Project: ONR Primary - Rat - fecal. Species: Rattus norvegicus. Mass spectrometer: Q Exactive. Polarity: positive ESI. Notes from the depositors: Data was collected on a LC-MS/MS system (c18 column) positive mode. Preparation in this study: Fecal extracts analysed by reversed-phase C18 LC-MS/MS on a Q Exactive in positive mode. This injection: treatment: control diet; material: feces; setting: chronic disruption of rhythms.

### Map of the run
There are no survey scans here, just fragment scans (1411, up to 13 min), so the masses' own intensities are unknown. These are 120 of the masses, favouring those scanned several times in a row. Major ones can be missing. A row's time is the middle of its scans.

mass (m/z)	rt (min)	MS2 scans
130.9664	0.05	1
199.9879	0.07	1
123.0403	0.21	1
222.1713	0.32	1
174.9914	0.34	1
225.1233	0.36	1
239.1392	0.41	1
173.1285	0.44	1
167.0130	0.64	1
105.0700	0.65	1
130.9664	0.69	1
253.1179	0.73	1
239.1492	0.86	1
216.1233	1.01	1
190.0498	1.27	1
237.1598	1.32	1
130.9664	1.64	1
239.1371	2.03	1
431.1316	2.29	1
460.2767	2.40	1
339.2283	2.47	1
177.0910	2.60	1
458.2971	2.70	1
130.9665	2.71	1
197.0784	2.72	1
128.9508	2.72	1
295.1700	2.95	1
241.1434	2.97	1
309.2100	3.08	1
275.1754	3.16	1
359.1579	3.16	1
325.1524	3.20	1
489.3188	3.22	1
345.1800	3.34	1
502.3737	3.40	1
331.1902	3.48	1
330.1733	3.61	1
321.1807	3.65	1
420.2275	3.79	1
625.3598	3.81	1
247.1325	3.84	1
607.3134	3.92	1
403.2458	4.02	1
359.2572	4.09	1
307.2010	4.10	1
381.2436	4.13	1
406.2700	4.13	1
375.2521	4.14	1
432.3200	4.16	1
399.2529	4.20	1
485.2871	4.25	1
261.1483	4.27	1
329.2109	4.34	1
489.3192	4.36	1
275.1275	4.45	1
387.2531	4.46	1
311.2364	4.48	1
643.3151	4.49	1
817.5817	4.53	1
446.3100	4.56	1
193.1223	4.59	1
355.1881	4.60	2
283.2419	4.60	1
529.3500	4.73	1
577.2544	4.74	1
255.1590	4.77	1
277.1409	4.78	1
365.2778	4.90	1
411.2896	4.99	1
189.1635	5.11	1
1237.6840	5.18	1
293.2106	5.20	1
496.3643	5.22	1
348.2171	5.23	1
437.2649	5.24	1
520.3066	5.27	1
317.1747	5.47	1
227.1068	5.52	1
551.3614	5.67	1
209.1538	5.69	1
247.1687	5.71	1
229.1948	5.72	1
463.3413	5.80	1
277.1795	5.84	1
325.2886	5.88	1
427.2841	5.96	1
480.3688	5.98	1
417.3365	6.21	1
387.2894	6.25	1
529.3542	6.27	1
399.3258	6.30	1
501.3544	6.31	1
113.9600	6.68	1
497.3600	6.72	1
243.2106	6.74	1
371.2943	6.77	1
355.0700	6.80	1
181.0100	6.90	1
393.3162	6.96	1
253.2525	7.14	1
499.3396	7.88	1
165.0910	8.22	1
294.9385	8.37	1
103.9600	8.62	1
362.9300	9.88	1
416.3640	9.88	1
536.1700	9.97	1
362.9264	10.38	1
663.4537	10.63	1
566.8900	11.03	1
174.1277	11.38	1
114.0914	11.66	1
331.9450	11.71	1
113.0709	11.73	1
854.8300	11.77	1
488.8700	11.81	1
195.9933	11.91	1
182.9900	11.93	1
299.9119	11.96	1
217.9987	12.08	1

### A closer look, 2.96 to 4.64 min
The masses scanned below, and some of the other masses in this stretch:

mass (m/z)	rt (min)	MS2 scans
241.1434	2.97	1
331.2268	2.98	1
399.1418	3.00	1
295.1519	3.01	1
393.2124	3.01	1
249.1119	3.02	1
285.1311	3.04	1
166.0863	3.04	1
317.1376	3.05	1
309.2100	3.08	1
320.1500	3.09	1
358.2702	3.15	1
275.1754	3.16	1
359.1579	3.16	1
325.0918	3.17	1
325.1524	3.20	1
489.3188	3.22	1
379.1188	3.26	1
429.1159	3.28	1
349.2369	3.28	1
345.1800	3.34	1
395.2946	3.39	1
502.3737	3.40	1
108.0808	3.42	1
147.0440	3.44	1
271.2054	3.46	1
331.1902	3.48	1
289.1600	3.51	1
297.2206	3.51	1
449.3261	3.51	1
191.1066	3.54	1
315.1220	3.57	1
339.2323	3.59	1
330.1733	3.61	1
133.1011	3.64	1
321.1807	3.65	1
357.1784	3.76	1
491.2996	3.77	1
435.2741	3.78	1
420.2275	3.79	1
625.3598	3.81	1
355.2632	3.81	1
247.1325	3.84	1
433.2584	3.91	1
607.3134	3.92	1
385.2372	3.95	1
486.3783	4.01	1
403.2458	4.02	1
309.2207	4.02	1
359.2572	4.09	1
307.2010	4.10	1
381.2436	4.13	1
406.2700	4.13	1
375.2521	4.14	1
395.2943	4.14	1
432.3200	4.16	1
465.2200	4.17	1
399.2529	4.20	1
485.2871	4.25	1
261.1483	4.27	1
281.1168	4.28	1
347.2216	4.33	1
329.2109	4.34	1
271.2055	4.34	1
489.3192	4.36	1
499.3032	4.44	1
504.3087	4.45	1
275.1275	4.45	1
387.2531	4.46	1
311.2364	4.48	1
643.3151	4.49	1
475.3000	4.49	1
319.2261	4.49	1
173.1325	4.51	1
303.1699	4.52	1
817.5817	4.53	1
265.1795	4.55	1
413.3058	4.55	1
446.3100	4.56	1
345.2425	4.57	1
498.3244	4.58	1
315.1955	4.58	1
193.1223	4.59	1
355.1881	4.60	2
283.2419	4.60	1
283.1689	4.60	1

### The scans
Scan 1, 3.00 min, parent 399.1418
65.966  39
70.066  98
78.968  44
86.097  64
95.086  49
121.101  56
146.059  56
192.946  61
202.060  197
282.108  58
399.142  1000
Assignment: Fragments with one fitting formula: 121.101 C9H13+, 95.086 C7H11+, 86.097 C5H12N+, 70.066 C4H8N+.

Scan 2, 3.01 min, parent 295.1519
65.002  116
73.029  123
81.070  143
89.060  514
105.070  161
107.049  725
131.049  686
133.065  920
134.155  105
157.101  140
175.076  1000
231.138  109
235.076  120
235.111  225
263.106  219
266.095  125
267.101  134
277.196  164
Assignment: Fragments with one fitting formula: 157.101 C12H13+, 105.070 C8H9+, 89.060 C4H9O2+, 81.070 C6H9+, 73.029 C3H5O2+.

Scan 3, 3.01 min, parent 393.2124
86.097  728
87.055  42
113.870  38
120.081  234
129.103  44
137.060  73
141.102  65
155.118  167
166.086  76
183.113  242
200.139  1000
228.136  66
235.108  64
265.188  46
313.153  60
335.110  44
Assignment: Tentatively Asn-Ile-Phe, CCC(C)C(NC(=O)C(N)CC(N)=O)C(=O)NC(Cc1ccccc1)C(=O)O or a related isomer (C19H28N4O5, [M+H]+). Confidence 0.52. Likely class: Polypeptides.
Annotated peaks: 86.097: C5H12N+; 87.055: C3H7N2O+; 120.081: C8H10N+; 129.103: C6H13N2O+; 137.060: C8H9O2+; 141.102: C7H13N2O+; 155.118: C8H15N2O+; 166.086: C9H12NO2+; 183.113: C9H15N2O2+; 200.139: C9H18N3O2+; 235.108: C12H15N2O3+
Candidates for C19H28N4O5 [M+H]+, with the chance of each: Asn-Ile-Phe, CCC(C)C(NC(=O)C(N)CC(N)=O)C(=O)NC(Cc1ccccc1)C(=O)O: 0.09; Asn-Leu-Phe, CC(C)CC(NC(=O)C(N)CC(N)=O)C(=O)NC(Cc1ccccc1)C(=O)O: 0.08; none of these: 0.83

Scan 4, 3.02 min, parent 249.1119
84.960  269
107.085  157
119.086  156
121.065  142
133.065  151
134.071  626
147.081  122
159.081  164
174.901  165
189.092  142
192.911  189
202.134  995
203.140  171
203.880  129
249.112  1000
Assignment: Ion formula C14H17O4+; adduct and structure open. A better scan would help confirm this.

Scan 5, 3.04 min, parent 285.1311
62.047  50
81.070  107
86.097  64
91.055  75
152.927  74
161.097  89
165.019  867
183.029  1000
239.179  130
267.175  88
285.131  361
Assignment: Tentative composition C12H22NaO6+. Another ion of the same compound would help confirm this. Much of the strong signal is not assigned to this ion.

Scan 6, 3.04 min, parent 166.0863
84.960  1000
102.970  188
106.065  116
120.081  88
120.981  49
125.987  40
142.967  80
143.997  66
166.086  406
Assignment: Ion formula C9H12NO2+; adduct and structure open. Much of the strong signal is not assigned to this ion.

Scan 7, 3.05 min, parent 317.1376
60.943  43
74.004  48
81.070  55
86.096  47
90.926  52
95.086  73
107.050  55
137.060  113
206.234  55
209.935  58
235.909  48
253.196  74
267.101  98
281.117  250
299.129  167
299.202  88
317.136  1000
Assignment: Mass differences fit 2 H2O to 281.117. Fragments with one fitting formula: 107.050 C7H7O+, 95.086 C7H11+, 86.096 C5H12N+, 81.070 C6H9+.

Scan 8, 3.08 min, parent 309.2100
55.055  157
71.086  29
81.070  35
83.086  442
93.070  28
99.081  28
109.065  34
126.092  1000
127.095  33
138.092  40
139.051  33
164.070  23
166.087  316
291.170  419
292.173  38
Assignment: Fragments with one fitting formula: 83.086 C6H11+, 55.055 C4H7+.

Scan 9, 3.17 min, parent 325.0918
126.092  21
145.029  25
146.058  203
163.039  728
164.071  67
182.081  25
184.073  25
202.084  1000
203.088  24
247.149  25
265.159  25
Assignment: [M+H-H2O]+ of C15H18O9; probably Caffeic acid hexoside, O=C(C=Cc1ccc(O)c(O)c1)OC1OC(CO)C(O)C(O)C1O or a near isomer. Confidence 0.74. Likely class: Cinnamic acids and derivatives.
Annotated peaks: 163.039: C9H7O3+
Candidates for C15H18O9 [M+H-H2O]+, with the chance of each: Caffeic acid hexoside, O=C(C=Cc1ccc(O)c(O)c1)OC1OC(CO)C(O)C(O)C1O: 0.18; O=C(C=Cc1ccc(O)c(O)c1)OC1C(O)OC(CO)C(O)C1O: 0.04; O=CC(OC(=O)C=Cc1ccc(O)c(O)c1)C(O)C(O)C(O)CO: 0.03; none of these: 0.75

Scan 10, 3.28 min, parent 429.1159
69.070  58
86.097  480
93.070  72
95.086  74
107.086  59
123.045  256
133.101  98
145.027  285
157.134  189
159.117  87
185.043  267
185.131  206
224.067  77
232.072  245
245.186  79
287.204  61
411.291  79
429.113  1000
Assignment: Fragments with one fitting formula: 159.117 C12H15+, 157.134 C8H17N2O+, 133.101 C10H13+, 123.045 C7H7O2+, 107.086 C8H11+, 95.086 C7H11+, 93.070 C7H9+, 86.097 C5H12N+, 69.070 C5H9+.

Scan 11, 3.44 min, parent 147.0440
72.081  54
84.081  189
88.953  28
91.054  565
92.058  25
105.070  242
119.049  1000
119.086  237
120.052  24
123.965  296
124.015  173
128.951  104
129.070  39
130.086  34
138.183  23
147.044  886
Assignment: Mass differences fit CO to 119.049. Fragments with one fitting formula: 91.054 C7H7+, 84.081 C5H10N+, 72.081 C4H10N+.

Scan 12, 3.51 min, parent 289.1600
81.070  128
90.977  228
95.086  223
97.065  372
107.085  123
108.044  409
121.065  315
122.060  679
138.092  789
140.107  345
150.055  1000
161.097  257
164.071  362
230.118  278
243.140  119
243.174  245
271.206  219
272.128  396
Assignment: Fragments with one fitting formula: 140.107 C8H14NO+, 138.092 C8H12NO+, 107.085 C8H11+, 97.065 C6H9O+, 95.086 C7H11+, 81.070 C6H9+.

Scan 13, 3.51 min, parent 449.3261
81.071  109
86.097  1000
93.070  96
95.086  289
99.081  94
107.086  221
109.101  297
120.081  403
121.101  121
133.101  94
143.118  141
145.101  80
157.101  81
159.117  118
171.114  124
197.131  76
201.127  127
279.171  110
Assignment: Fragments with one fitting formula: 159.117 C12H15+, 157.101 C12H13+, 145.101 C11H13+, 143.118 C7H15N2O+, 133.101 C10H13+, 121.101 C9H13+, 120.081 C8H10N+, 109.101 C8H13+, 107.086 C8H11+, 99.081 C6H11O+, 95.086 C7H11+, 93.070 C7H9+, 86.097 C5H12N+, 81.071 C6H9+.

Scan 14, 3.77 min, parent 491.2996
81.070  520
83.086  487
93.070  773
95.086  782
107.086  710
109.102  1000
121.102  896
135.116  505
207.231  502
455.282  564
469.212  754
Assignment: Tentative composition C28H43O7+. Confidence 0.66.
Annotated peaks: 81.070: C6H9+; 83.086: C6H11+; 93.070: C7H9+; 95.086: C7H11+; 107.086: C8H11+; 109.102: C8H13+; 121.102: C9H13+; 135.116: C10H15+

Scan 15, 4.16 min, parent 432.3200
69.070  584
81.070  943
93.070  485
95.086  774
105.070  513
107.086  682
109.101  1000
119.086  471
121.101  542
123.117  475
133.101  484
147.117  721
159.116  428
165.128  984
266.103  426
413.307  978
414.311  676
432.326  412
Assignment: Tentative composition C27H43O4+. The selected precursor is its M+1 isotope peak. Confidence 0.65.

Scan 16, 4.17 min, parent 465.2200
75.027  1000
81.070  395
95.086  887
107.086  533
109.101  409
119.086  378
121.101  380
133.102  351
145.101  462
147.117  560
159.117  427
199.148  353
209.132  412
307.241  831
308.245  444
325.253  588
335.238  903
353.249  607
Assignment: Ranked ion formulas (unconfirmed): C27H33N2O3S+, score 0.33. Fragments with one fitting formula: 159.117 C12H15+, 147.117 C11H15+, 145.101 C11H13+, 133.102 C10H13+, 121.101 C9H13+, 119.086 C9H11+, 109.101 C8H13+, 107.086 C8H11+, 95.086 C7H11+, 81.070 C6H9+.

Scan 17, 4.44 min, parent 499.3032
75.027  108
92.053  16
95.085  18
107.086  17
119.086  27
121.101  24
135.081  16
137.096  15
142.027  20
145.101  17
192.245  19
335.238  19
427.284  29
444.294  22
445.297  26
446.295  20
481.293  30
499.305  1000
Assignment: Tentative composition C28H44NaO6+.

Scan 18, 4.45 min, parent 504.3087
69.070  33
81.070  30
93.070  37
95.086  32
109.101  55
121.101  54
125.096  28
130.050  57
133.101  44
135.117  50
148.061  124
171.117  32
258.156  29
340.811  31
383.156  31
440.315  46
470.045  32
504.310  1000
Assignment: Ranked ion formulas (unconfirmed): C25H47NO7P+, score 0.37. Fragments with one fitting formula: 171.117 C13H15+, 148.061 C5H10NO4+, 135.117 C10H15+, 133.101 C10H13+, 130.050 C5H8NO3+, 125.096 C8H13O+, 121.101 C9H13+, 109.101 C8H13+, 95.086 C7H11+, 93.070 C7H9+, 81.070 C6H9+, 69.070 C5H9+.

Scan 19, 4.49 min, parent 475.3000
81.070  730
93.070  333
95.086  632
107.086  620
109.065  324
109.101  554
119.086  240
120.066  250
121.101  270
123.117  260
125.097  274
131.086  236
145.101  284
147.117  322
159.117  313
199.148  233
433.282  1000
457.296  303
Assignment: Ranked ion formulas (unconfirmed): C23H43N2O8+, score 0.09. Fragments with one fitting formula: 159.117 C12H15+, 147.117 C11H15+, 145.101 C11H13+, 131.086 C10H11+, 125.097 C8H13O+, 123.117 C9H15+, 121.101 C9H13+, 120.066 C4H10NO3+, 119.086 C9H11+, 109.101 C8H13+, 109.065 C7H9O+, 107.086 C8H11+, 95.086 C7H11+, 93.070 C7H9+, 81.070 C6H9+.

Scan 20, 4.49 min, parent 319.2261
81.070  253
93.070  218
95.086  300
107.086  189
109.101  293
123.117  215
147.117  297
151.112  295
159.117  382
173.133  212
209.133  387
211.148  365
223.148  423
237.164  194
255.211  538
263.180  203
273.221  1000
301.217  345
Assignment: Ion formula C20H31O3+; adduct and structure open. Confidence 1.00.
Annotated peaks: 81.070: C6H9+; 93.070: C7H9+; 95.086: C7H11+; 107.086: C8H11+; 109.101: C8H13+; 123.117: C9H15+; 147.117: C11H15+; 151.112: C10H15O+; 159.117: C12H15+; 173.133: C13H17+; 223.148: C17H19+; 237.164: C18H21+; 255.211: C19H27+ loss of CH2O2 + H2O; 273.221: C19H29O+ loss of CH2O2; 301.217: C20H29O2+ loss of H2O

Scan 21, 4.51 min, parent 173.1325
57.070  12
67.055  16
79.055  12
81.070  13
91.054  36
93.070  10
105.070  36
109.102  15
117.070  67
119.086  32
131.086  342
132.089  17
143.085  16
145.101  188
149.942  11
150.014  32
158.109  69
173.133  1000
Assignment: Ion formula C13H17+; adduct and structure open. Confidence 0.99.
Annotated peaks: 67.055: C5H7+; 91.054: C7H7+ loss of C6H10; 105.070: C8H9+ loss of C5H8; 109.102: C8H13+ loss of C5H4; 117.070: C9H9+ loss of C4H8; 119.086: C9H11+ loss of C4H6; 131.086: C10H11+ loss of C3H6; 143.085: C11H11+ loss of C2H6; 145.101: C11H13+ loss of C2H4; 158.109: C12H14+•; 173.133: precursor

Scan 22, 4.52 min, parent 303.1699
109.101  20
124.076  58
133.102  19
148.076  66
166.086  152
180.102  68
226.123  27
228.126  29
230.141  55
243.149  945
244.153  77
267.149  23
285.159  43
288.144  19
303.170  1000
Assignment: Ion formula C17H23N2O3+; adduct and structure open. Confidence 0.99. Likely class: Tetrapyrroles and derivatives.
Annotated peaks: 124.076: C7H10NO+; 148.076: C9H10NO+; 166.086: C9H12NO2+; 180.102: C10H14NO2+; 243.149: C15H19N2O+ loss of C2H4O2; 285.159: C17H21N2O2+ loss of H2O; 303.170: precursor

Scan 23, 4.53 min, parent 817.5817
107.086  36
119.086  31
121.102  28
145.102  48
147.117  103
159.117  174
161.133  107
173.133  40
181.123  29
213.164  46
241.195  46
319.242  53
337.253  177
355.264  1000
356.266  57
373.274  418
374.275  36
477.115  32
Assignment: Ion formula C48H81O10+; adduct and structure open. Confidence 1.00. Likely class: Steroids and steroid derivatives.
Annotated peaks: 145.102: C11H13+; 147.117: C11H15+; 159.117: C12H15+; 161.133: C12H17+; 213.164: C16H21+; 241.195: C18H25+; 319.242: C24H31+; 337.253: C24H33O+; 355.264: C24H35O2+; 373.274: C24H37O3+

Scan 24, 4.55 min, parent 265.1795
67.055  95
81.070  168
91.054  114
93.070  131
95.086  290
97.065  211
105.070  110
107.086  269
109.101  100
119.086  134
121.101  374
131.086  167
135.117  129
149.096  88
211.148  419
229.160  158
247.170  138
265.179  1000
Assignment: Ion formula C16H25O3+; adduct and structure open. Confidence 1.00.
Annotated peaks: 67.055: C5H7+; 81.070: C6H9+; 91.054: C7H7+; 93.070: C7H9+; 95.086: C7H11+; 97.065: C6H9O+; 105.070: C8H9+; 107.086: C8H11+; 109.101: C8H13+; 119.086: C9H11+; 121.101: C9H13+; 131.086: C10H11+; 135.117: C10H15+; 149.096: C10H13O+; 211.148: C16H19+ loss of 3 H2O; 229.160: C16H21O+ loss of 2 H2O; 247.170: C16H23O2+ loss of H2O; 265.179: precursor

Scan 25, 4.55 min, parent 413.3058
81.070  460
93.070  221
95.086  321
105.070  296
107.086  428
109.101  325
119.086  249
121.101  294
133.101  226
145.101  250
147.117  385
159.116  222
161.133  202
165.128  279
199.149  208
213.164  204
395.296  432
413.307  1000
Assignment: Ion formula C27H41O3+; adduct and structure open. Confidence 1.00. Likely class: Steroids and steroid derivatives.
Annotated peaks: 81.070: C6H9+; 93.070: C7H9+; 95.086: C7H11+; 105.070: C8H9+; 107.086: C8H11+; 109.101: C8H13+; 119.086: C9H11+; 121.101: C9H13+; 133.101: C10H13+; 145.101: C11H13+; 147.117: C11H15+; 159.116: C12H15+; 161.133: C12H17+; 165.128: C11H17O+; 199.149: C15H19+; 213.164: C16H21+; 395.296: C27H39O2+ loss of H2O; 413.307: precursor

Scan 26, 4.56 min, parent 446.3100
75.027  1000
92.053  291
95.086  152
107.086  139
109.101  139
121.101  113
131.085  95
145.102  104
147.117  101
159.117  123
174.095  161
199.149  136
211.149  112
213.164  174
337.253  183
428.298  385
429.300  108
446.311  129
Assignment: Tentative composition C27H44NO2S+. Confidence 0.72.
Annotated peaks: 75.027: C3H7S+; 92.053: C3H10NS+; 95.086: C7H11+; 107.086: C8H11+; 109.101: C8H13+; 121.101: C9H13+; 131.085: C10H11+; 145.102: C11H13+; 147.117: C11H15+; 159.117: C12H15+; 174.095: C8H16NOS+; 199.149: C15H19+; 211.149: C16H19+; 213.164: C16H21+; 337.253: C24H33O+; 428.298: C27H42NOS+ loss of H2O; 446.311: precursor
Candidates, with the chance of each: CSCCNC(=O)CCC(C)C1CCC2C3C(O)C(O)C4CC(O)CCC4(C)C3CCC12C as [M+H-2H2O]+: 0.17; CSCCNC(=O)CCC(C)C1CCC2C3C(O)CC4CC(=O)CCC4(C)C3CCC12C as [M+H-H2O]+ (in silico): 0.06; none of these: 0.77

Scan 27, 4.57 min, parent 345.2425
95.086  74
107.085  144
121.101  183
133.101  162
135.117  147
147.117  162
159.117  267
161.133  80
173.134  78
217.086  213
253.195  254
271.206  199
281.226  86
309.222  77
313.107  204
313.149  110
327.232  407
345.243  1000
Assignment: Ion formula C22H33O3+; adduct and structure open. Confidence 1.00.
Annotated peaks: 95.086: C7H11+; 107.085: C8H11+; 121.101: C9H13+; 133.101: C10H13+; 135.117: C10H15+; 147.117: C11H15+; 159.117: C12H15+; 161.133: C12H17+; 217.086: C13H13O3+; 253.195: C19H25+ loss of C3H8O3; 271.206: C19H27O+ loss of C3H6O2; 281.226: C21H29+ loss of CH2O2 + H2O; 309.222: C22H29O+ loss of 2 H2O; 327.232: C22H31O2+ loss of H2O; 345.243: precursor

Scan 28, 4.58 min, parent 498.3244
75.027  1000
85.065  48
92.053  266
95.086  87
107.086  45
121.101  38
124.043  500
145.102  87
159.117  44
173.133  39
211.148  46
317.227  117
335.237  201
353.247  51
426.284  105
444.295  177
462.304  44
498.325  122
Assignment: Ion C27H48NO5S+, likely [M+H]+ of C27H47NO5S; structure open. Confidence 0.93. Likely class: Steroids and steroid derivatives.
Annotated peaks: 75.027: C3H7S+; 85.065: C5H9O+; 92.053: C3H10NS+; 95.086: C7H11+; 107.086: C8H11+; 124.043: C3H10NO2S+; 145.102: C11H13+; 159.117: C12H15+; 211.148: C16H19+; 317.227: C24H29+; 335.237: C24H31O+; 353.247: C24H33O2+; 426.284: C27H40NOS+; 444.295: C27H42NO2S+ loss of 3 H2O; 462.304: C27H44NO3S+ loss of 2 H2O; 498.325: precursor
Candidates for C27H47NO5S [M+H]+, with the chance of each: CSCCNC(=O)CCC(C)C1CCC2C3C(O)C(O)C4CC(O)CCC4(C)C3CC(O)C12C (in silico): 0.14; CSCCNC(=O)CCC(C)C1CCC2C3C(O)CC4(O)CC(O)CCC4(C)C3CC(O)C12C (in silico): 0.03; none of these: 0.83

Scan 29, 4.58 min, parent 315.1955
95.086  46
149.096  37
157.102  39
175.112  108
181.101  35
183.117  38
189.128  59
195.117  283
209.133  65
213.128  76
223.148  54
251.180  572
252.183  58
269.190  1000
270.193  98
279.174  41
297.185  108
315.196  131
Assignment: Ion formula C20H27O3+; adduct and structure open. Confidence 1.00. Likely class: Prenol lipids.
Annotated peaks: 95.086: C7H11+; 175.112: C12H15O+; 189.128: C13H17O+; 195.117: C15H15+; 209.133: C16H17+; 213.128: C15H17O+; 223.148: C17H19+ loss of C3H8O3; 251.180: C19H23+ loss of CH2O2 + H2O; 269.190: C19H25O+ loss of CH2O2; 279.174: C20H23O+ loss of 2 H2O; 297.185: C20H25O2+ loss of H2O; 315.196: precursor

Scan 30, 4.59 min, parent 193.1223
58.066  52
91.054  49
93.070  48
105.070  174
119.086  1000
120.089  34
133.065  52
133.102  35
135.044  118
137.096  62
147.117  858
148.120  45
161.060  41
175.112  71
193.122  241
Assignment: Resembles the [M+H-H2O]+ spectrum of Methyl jasmonate (CCC=CCC1C(=O)CCC1CC(=O)OC, m/z 207.1380); the precursor differs by -CH2. 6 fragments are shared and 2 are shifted. That gives C12H17O2+. The formula is firmer than the structure.
Annotated peaks: 91.054: C7H7+; 93.070: C7H9+; 105.070: C8H9+ loss of C4H8O2; 119.086: C9H11+ loss of C3H6O2; 133.065: C9H9O+ loss of C3H8O; 133.102: C10H13+ loss of C2H4O2; 147.117: C11H15+ loss of CH2O2; 175.112: C12H15O+ loss of H2O; 193.122: precursor

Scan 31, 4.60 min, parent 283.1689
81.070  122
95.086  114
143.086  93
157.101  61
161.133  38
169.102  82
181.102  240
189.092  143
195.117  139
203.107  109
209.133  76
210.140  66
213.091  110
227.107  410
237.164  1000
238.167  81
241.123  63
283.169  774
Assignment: Ion formula C19H23O2+; adduct and structure open. Confidence 0.90.
Annotated peaks: 81.070: C6H9+; 95.086: C7H11+; 143.086: C11H11+; 157.101: C12H13+; 169.102: C13H13+; 181.102: C14H13+; 189.092: C12H13O2+ loss of C7H10; 195.117: C15H15+ loss of C4H8O2; 203.107: C13H15O2+ loss of C6H8; 209.133: C16H17+ loss of C3H6O2; 213.091: C14H13O2+ loss of C5H10; 227.107: C15H15O2+ loss of C4H8; 237.164: C18H21+ loss of CH2O2; 241.123: C16H17O2+ loss of C3H6; 283.169: precursor

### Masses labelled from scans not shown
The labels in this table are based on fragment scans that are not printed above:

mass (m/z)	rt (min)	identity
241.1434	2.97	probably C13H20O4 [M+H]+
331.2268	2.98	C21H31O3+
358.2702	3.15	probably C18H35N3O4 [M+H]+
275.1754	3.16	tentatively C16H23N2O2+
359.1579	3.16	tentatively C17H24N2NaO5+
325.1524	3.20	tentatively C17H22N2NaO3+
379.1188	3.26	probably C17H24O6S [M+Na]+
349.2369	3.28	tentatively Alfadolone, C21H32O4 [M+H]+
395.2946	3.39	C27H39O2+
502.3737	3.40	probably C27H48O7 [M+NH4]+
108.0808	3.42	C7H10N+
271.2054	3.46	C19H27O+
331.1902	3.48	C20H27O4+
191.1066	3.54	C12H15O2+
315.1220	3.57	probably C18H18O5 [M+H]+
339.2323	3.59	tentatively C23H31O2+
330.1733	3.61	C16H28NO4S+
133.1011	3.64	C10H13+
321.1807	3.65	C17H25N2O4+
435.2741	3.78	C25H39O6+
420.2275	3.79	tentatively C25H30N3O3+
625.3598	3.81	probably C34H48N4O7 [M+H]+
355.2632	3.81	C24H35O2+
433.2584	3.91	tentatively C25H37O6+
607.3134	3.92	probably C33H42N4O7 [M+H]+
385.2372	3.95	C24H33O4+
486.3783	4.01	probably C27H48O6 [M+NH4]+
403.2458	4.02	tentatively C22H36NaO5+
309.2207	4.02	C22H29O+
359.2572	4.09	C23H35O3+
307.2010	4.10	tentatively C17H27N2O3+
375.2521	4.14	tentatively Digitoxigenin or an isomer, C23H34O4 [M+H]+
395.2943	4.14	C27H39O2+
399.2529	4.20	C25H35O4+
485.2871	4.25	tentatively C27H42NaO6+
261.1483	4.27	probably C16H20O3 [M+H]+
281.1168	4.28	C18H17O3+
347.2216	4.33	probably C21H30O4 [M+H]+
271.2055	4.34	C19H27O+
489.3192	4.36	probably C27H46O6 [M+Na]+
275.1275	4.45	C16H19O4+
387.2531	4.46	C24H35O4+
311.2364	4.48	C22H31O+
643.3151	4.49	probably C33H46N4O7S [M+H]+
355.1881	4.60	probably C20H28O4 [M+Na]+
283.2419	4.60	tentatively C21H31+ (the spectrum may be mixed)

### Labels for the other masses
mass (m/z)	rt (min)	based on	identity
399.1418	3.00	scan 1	unassigned
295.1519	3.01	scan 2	unassigned
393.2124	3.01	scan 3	tentatively Asn-Ile-Phe or an isomer, C19H28N4O5 [M+H]+
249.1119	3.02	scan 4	probably C14H17O4+
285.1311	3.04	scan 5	tentatively C12H22NaO6+ (the spectrum may be mixed)
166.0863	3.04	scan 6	probably C9H12NO2+ (the spectrum may be mixed)
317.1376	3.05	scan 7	unassigned
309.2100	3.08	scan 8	unassigned
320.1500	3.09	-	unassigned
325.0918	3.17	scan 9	likely Caffeic acid hexoside or an isomer, C15H18O9 [M+H-H2O]+
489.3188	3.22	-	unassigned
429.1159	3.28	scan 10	unassigned
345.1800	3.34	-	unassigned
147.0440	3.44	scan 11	unassigned
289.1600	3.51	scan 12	unassigned
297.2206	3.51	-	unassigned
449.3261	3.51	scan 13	unassigned
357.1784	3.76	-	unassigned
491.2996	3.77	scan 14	tentatively C28H43O7+
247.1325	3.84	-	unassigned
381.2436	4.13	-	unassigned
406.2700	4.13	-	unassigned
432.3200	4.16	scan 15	perhaps an isotope peak of C27H43O4+
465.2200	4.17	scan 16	unassigned
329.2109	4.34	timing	probably [M+H-H2O]+ of the molecule that gives 347.2216 (C21H30O4)
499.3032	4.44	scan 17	tentatively C28H44NaO6+
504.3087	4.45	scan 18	unassigned
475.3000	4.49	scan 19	unassigned
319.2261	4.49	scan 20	C20H31O3+
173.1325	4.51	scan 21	C13H17+
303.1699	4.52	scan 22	C17H23N2O3+
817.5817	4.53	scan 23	C48H81O10+
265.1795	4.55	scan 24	C16H25O3+
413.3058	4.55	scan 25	C27H41O3+
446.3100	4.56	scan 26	tentatively C27H44NO2S+
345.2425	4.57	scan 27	C22H33O3+
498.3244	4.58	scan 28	probably C27H47NO5S [M+H]+
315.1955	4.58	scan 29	C20H27O3+
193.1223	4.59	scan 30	C12H17O2+
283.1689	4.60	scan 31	C19H23O2+

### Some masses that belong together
- At 4.33 min, 2 masses probably come from one molecule, C21H30O4: 347.2216 [M+H]+ and 329.2109 [M+H-H2O]+.